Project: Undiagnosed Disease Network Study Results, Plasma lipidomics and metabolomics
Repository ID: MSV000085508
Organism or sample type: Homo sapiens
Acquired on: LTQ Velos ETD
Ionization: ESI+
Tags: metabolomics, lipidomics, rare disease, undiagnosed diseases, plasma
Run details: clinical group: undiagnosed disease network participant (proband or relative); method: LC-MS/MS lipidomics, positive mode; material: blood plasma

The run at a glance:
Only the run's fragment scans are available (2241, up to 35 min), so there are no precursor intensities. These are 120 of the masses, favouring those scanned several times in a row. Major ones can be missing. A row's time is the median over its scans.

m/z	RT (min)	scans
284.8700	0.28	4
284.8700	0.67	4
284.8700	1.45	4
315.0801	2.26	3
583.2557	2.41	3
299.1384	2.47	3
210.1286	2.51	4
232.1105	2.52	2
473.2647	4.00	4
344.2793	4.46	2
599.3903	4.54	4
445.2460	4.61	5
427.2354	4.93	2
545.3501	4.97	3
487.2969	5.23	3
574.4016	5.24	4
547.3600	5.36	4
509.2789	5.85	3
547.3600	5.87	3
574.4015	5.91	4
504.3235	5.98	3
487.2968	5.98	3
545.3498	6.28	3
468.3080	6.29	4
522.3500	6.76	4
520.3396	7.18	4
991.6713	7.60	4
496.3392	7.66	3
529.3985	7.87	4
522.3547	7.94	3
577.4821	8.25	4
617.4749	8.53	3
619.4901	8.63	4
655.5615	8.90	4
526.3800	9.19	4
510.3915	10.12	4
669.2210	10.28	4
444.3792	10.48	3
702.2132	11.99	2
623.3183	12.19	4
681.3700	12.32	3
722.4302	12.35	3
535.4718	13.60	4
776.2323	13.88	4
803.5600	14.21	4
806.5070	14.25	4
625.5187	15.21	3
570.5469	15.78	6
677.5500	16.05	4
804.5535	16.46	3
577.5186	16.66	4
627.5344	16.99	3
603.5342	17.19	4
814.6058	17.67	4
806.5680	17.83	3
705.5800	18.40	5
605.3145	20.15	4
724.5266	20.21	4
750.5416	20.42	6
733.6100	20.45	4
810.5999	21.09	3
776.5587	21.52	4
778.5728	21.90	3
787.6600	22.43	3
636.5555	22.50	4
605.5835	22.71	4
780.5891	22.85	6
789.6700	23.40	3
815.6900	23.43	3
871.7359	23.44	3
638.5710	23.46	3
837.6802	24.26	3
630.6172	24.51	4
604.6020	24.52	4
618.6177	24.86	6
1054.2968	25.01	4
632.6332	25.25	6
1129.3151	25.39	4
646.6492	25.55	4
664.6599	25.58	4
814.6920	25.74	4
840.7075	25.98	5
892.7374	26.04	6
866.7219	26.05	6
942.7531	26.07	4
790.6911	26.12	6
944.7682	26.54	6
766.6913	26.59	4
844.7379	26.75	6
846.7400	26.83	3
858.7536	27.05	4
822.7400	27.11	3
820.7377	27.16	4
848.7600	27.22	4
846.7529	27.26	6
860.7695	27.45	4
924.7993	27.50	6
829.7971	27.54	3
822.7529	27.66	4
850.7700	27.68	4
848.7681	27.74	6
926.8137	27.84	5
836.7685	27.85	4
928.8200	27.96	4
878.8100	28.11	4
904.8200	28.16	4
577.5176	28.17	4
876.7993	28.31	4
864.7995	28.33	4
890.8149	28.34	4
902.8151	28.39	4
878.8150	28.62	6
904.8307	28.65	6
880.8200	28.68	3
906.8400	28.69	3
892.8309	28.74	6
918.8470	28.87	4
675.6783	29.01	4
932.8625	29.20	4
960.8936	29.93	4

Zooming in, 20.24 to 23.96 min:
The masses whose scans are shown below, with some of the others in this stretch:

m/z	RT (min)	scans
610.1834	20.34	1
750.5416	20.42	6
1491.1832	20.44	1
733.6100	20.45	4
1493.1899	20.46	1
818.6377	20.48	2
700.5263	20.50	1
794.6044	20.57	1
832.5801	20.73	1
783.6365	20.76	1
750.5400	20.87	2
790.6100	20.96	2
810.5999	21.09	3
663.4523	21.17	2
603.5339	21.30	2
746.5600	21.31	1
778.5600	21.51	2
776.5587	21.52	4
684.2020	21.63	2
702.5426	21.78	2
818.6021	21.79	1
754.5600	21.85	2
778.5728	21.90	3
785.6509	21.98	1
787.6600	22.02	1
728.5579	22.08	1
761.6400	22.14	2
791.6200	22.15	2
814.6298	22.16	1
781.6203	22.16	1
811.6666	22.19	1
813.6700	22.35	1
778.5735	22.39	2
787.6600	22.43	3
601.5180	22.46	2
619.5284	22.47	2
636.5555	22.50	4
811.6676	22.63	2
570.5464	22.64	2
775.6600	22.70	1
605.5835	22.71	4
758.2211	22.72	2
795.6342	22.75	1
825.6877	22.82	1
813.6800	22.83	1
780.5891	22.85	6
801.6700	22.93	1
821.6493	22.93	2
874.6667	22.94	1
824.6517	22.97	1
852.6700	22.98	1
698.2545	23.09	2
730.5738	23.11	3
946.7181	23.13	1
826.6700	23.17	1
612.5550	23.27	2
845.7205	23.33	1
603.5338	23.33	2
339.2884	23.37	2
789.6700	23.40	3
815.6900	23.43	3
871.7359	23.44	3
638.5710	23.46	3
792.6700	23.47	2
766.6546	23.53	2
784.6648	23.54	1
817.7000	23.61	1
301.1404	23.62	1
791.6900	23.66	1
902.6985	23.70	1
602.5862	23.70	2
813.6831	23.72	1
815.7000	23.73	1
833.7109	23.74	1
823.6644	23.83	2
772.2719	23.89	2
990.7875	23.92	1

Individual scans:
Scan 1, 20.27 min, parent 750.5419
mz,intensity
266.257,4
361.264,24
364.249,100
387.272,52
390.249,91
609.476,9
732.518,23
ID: Best ion formula, uncertain: C43H77NO7P+. This scan alone may not settle the call.

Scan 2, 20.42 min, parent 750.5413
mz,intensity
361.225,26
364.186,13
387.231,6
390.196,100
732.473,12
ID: Best ion formula, uncertain: C43H77NO7P+. This scan alone may not settle the call.
Peak formulas, by exact mass: 390.196 C22H31O4P+•; 361.225 C21H31NO4+•

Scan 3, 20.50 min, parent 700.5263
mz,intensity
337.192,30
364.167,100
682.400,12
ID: Probably PE 34:1, C39H76NO8P, as [M+H-H2O]+.
Peak formulas, by exact mass: 364.167 C19H27NO4P+; 337.192 C19H30O3P+

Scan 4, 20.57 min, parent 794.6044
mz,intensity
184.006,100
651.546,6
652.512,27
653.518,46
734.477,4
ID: Best ion formula, uncertain: C46H85NO7P+. This scan alone may not settle the call.

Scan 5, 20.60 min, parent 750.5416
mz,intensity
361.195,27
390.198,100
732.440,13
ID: Ion formula C43H77NO7P+; adduct and structure open. This scan alone may not settle the call.
Peak formulas, by exact mass: 361.195 C28H25+

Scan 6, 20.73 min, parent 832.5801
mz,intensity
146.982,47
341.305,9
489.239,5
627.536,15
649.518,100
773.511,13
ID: Tentatively the lipid PC 38:4 (C46H84NO8P, [M+Na]+).
Peak formulas, by exact mass: 773.511 C43H75NaO8P+ (loss of C3H9N); 627.536 C41H71O4+; 489.239 C25H39NaO6P+; 341.305 C21H41O3+; 146.982 C2H5NaO4P+

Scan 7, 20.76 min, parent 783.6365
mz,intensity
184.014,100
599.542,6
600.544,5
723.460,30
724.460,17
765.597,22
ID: Best ion formula, uncertain: C45H88N2O6P+. This scan alone may not settle the call.

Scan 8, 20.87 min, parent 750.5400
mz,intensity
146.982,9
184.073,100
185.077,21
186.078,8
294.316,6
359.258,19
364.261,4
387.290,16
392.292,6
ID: Best ion formula, uncertain: C43H77NO7P+.
Peak formulas, by exact mass: 392.292 C20H43NO4P+; 387.290 C25H39O3+; 364.261 C18H39NO4P+; 359.258 C23H35O3+; 294.316 C20H40N+; 184.073 C5H15NO4P+

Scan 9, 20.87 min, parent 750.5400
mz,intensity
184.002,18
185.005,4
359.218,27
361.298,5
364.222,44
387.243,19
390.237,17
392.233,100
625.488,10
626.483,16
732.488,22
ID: Best ion formula, uncertain: C43H77NO7P+. This scan alone may not settle the call.
Peak formulas, by exact mass: 626.483 C40H67O3P+•; 184.002 C3H7NO6P+

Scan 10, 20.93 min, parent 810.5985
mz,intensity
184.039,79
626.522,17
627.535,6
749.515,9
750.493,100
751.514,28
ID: Best ion formula, uncertain: C46H85NO8P+.

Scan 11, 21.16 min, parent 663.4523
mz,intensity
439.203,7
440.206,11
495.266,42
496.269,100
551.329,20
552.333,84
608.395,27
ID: Likely Tris(2,4-di-tert-butylphenyl)phosphate, CC(C)(C)c1ccc(OP(=O)(Oc2ccc(C(C)(C)C)cc2C(C)(C)C)Oc2ccc(C(C)(C)C)cc2C(C)(C)C)c(C(C)(C)C)c1 (C42H63O4P, [M+H]+).

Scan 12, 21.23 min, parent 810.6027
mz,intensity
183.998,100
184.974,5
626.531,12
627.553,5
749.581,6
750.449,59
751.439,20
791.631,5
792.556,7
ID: Best ion formula, uncertain: C46H85NO8P+. This scan alone may not settle the call. Much of the strong signal is not assigned to this ion.

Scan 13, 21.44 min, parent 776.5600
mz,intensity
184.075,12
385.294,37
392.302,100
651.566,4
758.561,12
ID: Best ion formula, uncertain: C45H79NO7P+. This scan alone may not settle the call.

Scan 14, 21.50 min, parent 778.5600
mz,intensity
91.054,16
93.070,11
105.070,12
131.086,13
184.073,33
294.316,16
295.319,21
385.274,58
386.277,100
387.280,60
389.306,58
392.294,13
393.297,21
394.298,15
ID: By mass alone: 131.086 C10H11+, 105.070 C8H9+, 93.070 C7H9+, 91.054 C7H7+. Possible markers: 91.054 (benzyl or tropylium).

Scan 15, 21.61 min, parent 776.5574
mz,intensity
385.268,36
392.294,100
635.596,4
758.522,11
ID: [M+H]+ of PE O-40:7, C45H78NO7P.
Peak formulas, by exact mass: 758.522 C45H75O7P+•; 392.294 C20H43NO4P+

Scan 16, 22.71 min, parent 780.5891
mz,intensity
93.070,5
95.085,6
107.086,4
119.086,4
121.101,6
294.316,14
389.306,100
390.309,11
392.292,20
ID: Ion formula C45H83NO7P+; adduct and structure open. Likely class: Glycerophospholipids.
Peak formulas, by exact mass: 392.292 C20H43NO4P+; 389.306 C25H41O3+; 294.316 C20H40N+; 121.101 C9H13+; 119.086 C9H11+; 107.086 C8H11+; 95.085 C7H11+; 93.070 C7H9+

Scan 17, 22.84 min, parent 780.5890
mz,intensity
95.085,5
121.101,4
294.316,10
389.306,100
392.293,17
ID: Ion formula C45H83NO7P+; adduct and structure open.
Peak formulas, by exact mass: 392.293 C20H43NO4P+; 389.306 C25H41O3+; 294.316 C20H40N+; 121.101 C9H13+; 95.085 C7H11+

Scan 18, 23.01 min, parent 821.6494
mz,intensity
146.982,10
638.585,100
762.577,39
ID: Ion C46H91N2NaO6P+, likely [M+Na]+ of C46H91N2O6P; structure open. Likely class: Sphingolipids.
Peak formulas, by exact mass: 762.577 C43H82NNaO6P+ (loss of C3H9N); 638.585 C41H77NNaO2+; 146.982 C2H5NaO4P+

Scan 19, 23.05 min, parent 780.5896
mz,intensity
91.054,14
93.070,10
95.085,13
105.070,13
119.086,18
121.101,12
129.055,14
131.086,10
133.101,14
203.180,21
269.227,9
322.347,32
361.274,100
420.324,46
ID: Ion formula C45H83NO7P+; adduct and structure open. Likely class: Glycerophospholipids.
Peak formulas, by exact mass: 420.324 C22H47NO4P+; 361.274 C23H37O3+; 322.347 C22H44N+; 269.227 C20H29+; 203.180 C15H23+; 133.101 C10H13+; 131.086 C10H11+; 129.055 C6H9O3+; 121.101 C9H13+; 119.086 C9H11+; 105.070 C8H9+; 95.085 C7H11+; 93.070 C7H9+; 91.054 C7H7+

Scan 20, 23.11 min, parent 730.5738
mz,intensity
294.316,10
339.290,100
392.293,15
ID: Ion formula C41H81NO7P+; adduct and structure open.
Peak formulas, by exact mass: 392.293 C20H43NO4P+; 339.290 C21H39O3+; 294.316 C20H40N+

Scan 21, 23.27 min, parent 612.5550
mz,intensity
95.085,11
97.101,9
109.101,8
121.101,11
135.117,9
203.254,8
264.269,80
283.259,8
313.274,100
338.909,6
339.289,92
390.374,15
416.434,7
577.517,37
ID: Ion formula C37H74NO5+; adduct and structure open.
Peak formulas, by exact mass: 339.289 C21H39O3+; 313.274 C19H37O3+; 264.269 C18H34N+; 135.117 C10H15+; 121.101 C9H13+; 109.101 C8H13+; 97.101 C7H13+; 95.085 C7H11+

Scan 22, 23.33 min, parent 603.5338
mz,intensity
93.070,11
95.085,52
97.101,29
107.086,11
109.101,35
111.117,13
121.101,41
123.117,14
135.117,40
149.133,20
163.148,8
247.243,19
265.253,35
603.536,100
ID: Ion C39H71O4+, likely [M+H-H2O]+ of C39H72O5; structure open.
Peak formulas, by exact mass: 603.536 C39H71O4+ (precursor); 265.253 C18H33O+; 247.243 C18H31+; 163.148 C12H19+; 149.133 C11H17+; 135.117 C10H15+; 123.117 C9H15+; 121.101 C9H13+; 111.117 C8H15+; 109.101 C8H13+; 107.086 C8H11+; 97.101 C7H13+; 95.085 C7H11+; 93.070 C7H9+

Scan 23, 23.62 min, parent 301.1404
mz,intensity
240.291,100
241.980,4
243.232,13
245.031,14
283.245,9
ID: Ion formula C16H22NaO4+; adduct and structure open. This ion alone may not settle the call. Much of the strong signal is not assigned to this ion.

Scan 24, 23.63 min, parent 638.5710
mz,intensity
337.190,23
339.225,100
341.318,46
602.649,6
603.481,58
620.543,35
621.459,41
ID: Ion formula C39H76NO5+; adduct and structure open. This scan alone may not settle the call. Much of the strong signal is not assigned to this ion.

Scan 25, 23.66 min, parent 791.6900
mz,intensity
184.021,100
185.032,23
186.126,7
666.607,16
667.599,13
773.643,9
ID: Best ion formula, uncertain: C45H94N2O6P+. The selected precursor is its M+2 isotope peak.

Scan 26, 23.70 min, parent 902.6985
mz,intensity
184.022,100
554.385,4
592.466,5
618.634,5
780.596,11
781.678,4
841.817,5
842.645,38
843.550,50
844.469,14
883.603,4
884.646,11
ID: Best ion formula, uncertain: C54H97NO7P+. This scan alone may not settle the call.

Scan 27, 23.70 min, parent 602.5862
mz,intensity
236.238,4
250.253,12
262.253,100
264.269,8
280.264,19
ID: Ion formula C40H76NO2+; adduct and structure open.
Peak formulas, by exact mass: 280.264 C18H34NO+; 264.269 C18H34N+; 262.253 C18H32N+; 250.253 C17H32N+; 236.238 C16H30N+

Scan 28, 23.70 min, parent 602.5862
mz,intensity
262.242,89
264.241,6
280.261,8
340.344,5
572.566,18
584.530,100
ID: Ion formula C40H76NO2+; adduct and structure open. This scan alone may not settle the call. Much of the strong signal is not assigned to this ion.

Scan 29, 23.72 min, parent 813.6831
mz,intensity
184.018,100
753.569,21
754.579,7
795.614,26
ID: Best ion formula, uncertain: C47H94N2O6P+. This scan alone may not settle the call.

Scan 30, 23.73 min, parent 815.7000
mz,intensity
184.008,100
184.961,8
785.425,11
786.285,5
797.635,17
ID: Ion formula C47H96N2O6P+; adduct and structure open. This scan alone may not settle the call.

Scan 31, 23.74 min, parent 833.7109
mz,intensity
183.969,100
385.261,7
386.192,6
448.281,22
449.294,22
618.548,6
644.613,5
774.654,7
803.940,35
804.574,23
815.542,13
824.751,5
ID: Best ion formula, uncertain: C47H98N2O7P+. This scan alone may not settle the call.

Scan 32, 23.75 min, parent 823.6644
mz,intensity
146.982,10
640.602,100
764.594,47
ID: Ion C46H93N2NaO6P+, likely [M+Na]+ of C46H93N2O6P; structure open.
Peak formulas, by exact mass: 764.594 C43H84NNaO6P+ (loss of C3H9N); 146.982 C2H5NaO4P+

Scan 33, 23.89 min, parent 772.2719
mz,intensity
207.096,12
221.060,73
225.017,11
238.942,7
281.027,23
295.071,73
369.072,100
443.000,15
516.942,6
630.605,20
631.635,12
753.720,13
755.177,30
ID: Reads as siloxane background ion. This scan alone may not settle the call.

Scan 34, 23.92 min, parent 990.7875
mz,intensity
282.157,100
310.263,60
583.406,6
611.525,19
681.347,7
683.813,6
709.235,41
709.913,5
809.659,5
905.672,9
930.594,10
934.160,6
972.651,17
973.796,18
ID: Best ion formula, uncertain: C59H109NO8P+. This scan alone may not settle the call.

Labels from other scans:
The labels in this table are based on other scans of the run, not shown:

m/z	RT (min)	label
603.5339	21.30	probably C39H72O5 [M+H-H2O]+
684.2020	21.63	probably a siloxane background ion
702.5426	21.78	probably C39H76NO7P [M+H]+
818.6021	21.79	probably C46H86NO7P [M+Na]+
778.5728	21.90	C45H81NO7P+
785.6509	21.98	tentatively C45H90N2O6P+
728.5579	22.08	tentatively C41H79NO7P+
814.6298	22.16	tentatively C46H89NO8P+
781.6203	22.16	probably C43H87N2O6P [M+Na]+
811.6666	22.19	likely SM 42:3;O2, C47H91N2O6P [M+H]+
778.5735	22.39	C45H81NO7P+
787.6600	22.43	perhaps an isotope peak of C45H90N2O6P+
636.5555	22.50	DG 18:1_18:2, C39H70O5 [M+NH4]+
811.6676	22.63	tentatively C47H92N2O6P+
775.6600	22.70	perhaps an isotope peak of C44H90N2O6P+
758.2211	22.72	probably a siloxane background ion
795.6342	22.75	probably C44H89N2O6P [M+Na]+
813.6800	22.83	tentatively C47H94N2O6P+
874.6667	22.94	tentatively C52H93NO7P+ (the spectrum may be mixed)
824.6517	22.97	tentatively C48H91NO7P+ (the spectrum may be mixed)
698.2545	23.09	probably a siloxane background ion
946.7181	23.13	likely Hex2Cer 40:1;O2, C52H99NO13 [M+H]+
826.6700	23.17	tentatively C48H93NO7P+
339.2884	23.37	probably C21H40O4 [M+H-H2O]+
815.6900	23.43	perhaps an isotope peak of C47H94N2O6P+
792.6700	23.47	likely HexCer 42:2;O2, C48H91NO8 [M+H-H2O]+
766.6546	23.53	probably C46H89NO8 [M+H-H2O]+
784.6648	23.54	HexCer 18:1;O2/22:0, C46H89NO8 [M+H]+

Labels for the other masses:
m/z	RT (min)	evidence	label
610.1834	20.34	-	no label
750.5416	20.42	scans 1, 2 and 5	tentatively C43H77NO7P+
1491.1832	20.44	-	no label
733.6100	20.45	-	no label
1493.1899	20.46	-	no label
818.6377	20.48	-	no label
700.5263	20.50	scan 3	likely PE 34:1, C39H76NO8P [M+H-H2O]+
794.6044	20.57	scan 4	tentatively C46H85NO7P+
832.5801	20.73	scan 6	tentatively PC 38:4, C46H84NO8P [M+Na]+
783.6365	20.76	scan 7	tentatively C45H88N2O6P+
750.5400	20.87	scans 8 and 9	tentatively C43H77NO7P+
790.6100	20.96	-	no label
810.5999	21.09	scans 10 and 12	tentatively C46H85NO8P+
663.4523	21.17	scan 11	likely Tris(2,4-di-tert-butylphenyl)phosphate, C42H63O4P [M+H]+, usually a lab contaminant
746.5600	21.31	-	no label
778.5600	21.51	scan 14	no label
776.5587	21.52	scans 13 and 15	PE O-40:7, C45H78NO7P [M+H]+
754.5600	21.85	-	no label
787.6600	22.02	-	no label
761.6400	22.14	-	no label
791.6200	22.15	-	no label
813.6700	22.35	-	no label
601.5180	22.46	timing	probably [M+H-H2O]+ of the molecule that gives 636.5555 (DG 18:1_18:2)
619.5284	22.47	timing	probably [M+H]+ of the molecule that gives 636.5555 (DG 18:1_18:2)
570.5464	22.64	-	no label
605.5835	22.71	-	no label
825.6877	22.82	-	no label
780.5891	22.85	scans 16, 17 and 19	C45H83NO7P+
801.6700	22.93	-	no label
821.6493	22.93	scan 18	probably C46H91N2O6P [M+Na]+
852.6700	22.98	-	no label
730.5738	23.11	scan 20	C41H81NO7P+
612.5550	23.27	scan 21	C37H74NO5+
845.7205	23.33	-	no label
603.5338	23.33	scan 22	probably C39H72O5 [M+H-H2O]+
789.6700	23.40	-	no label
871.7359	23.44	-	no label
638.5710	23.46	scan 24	probably C39H76NO5+ (the spectrum may be mixed)
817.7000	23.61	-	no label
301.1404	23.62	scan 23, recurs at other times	probably C16H22NaO4+ (the spectrum may be mixed) (perhaps background, or a peak's tail)
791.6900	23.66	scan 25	perhaps an isotope peak of C45H94N2O6P+
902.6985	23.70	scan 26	tentatively C54H97NO7P+
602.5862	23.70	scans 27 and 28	C40H76NO2+
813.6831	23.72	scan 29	tentatively C47H94N2O6P+
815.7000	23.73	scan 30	probably C47H96N2O6P+
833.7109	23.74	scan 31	tentatively C47H98N2O7P+
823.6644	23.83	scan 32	probably C46H93N2O6P [M+Na]+
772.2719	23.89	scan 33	probably a siloxane background ion
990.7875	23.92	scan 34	tentatively C59H109NO8P+

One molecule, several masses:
- At 22.50 min, 3 masses probably come from one molecule, DG 18:1_18:2 (C39H70O5): 636.5555 [M+NH4]+, 619.5284 [M+H]+ and 601.5180 [M+H-H2O]+.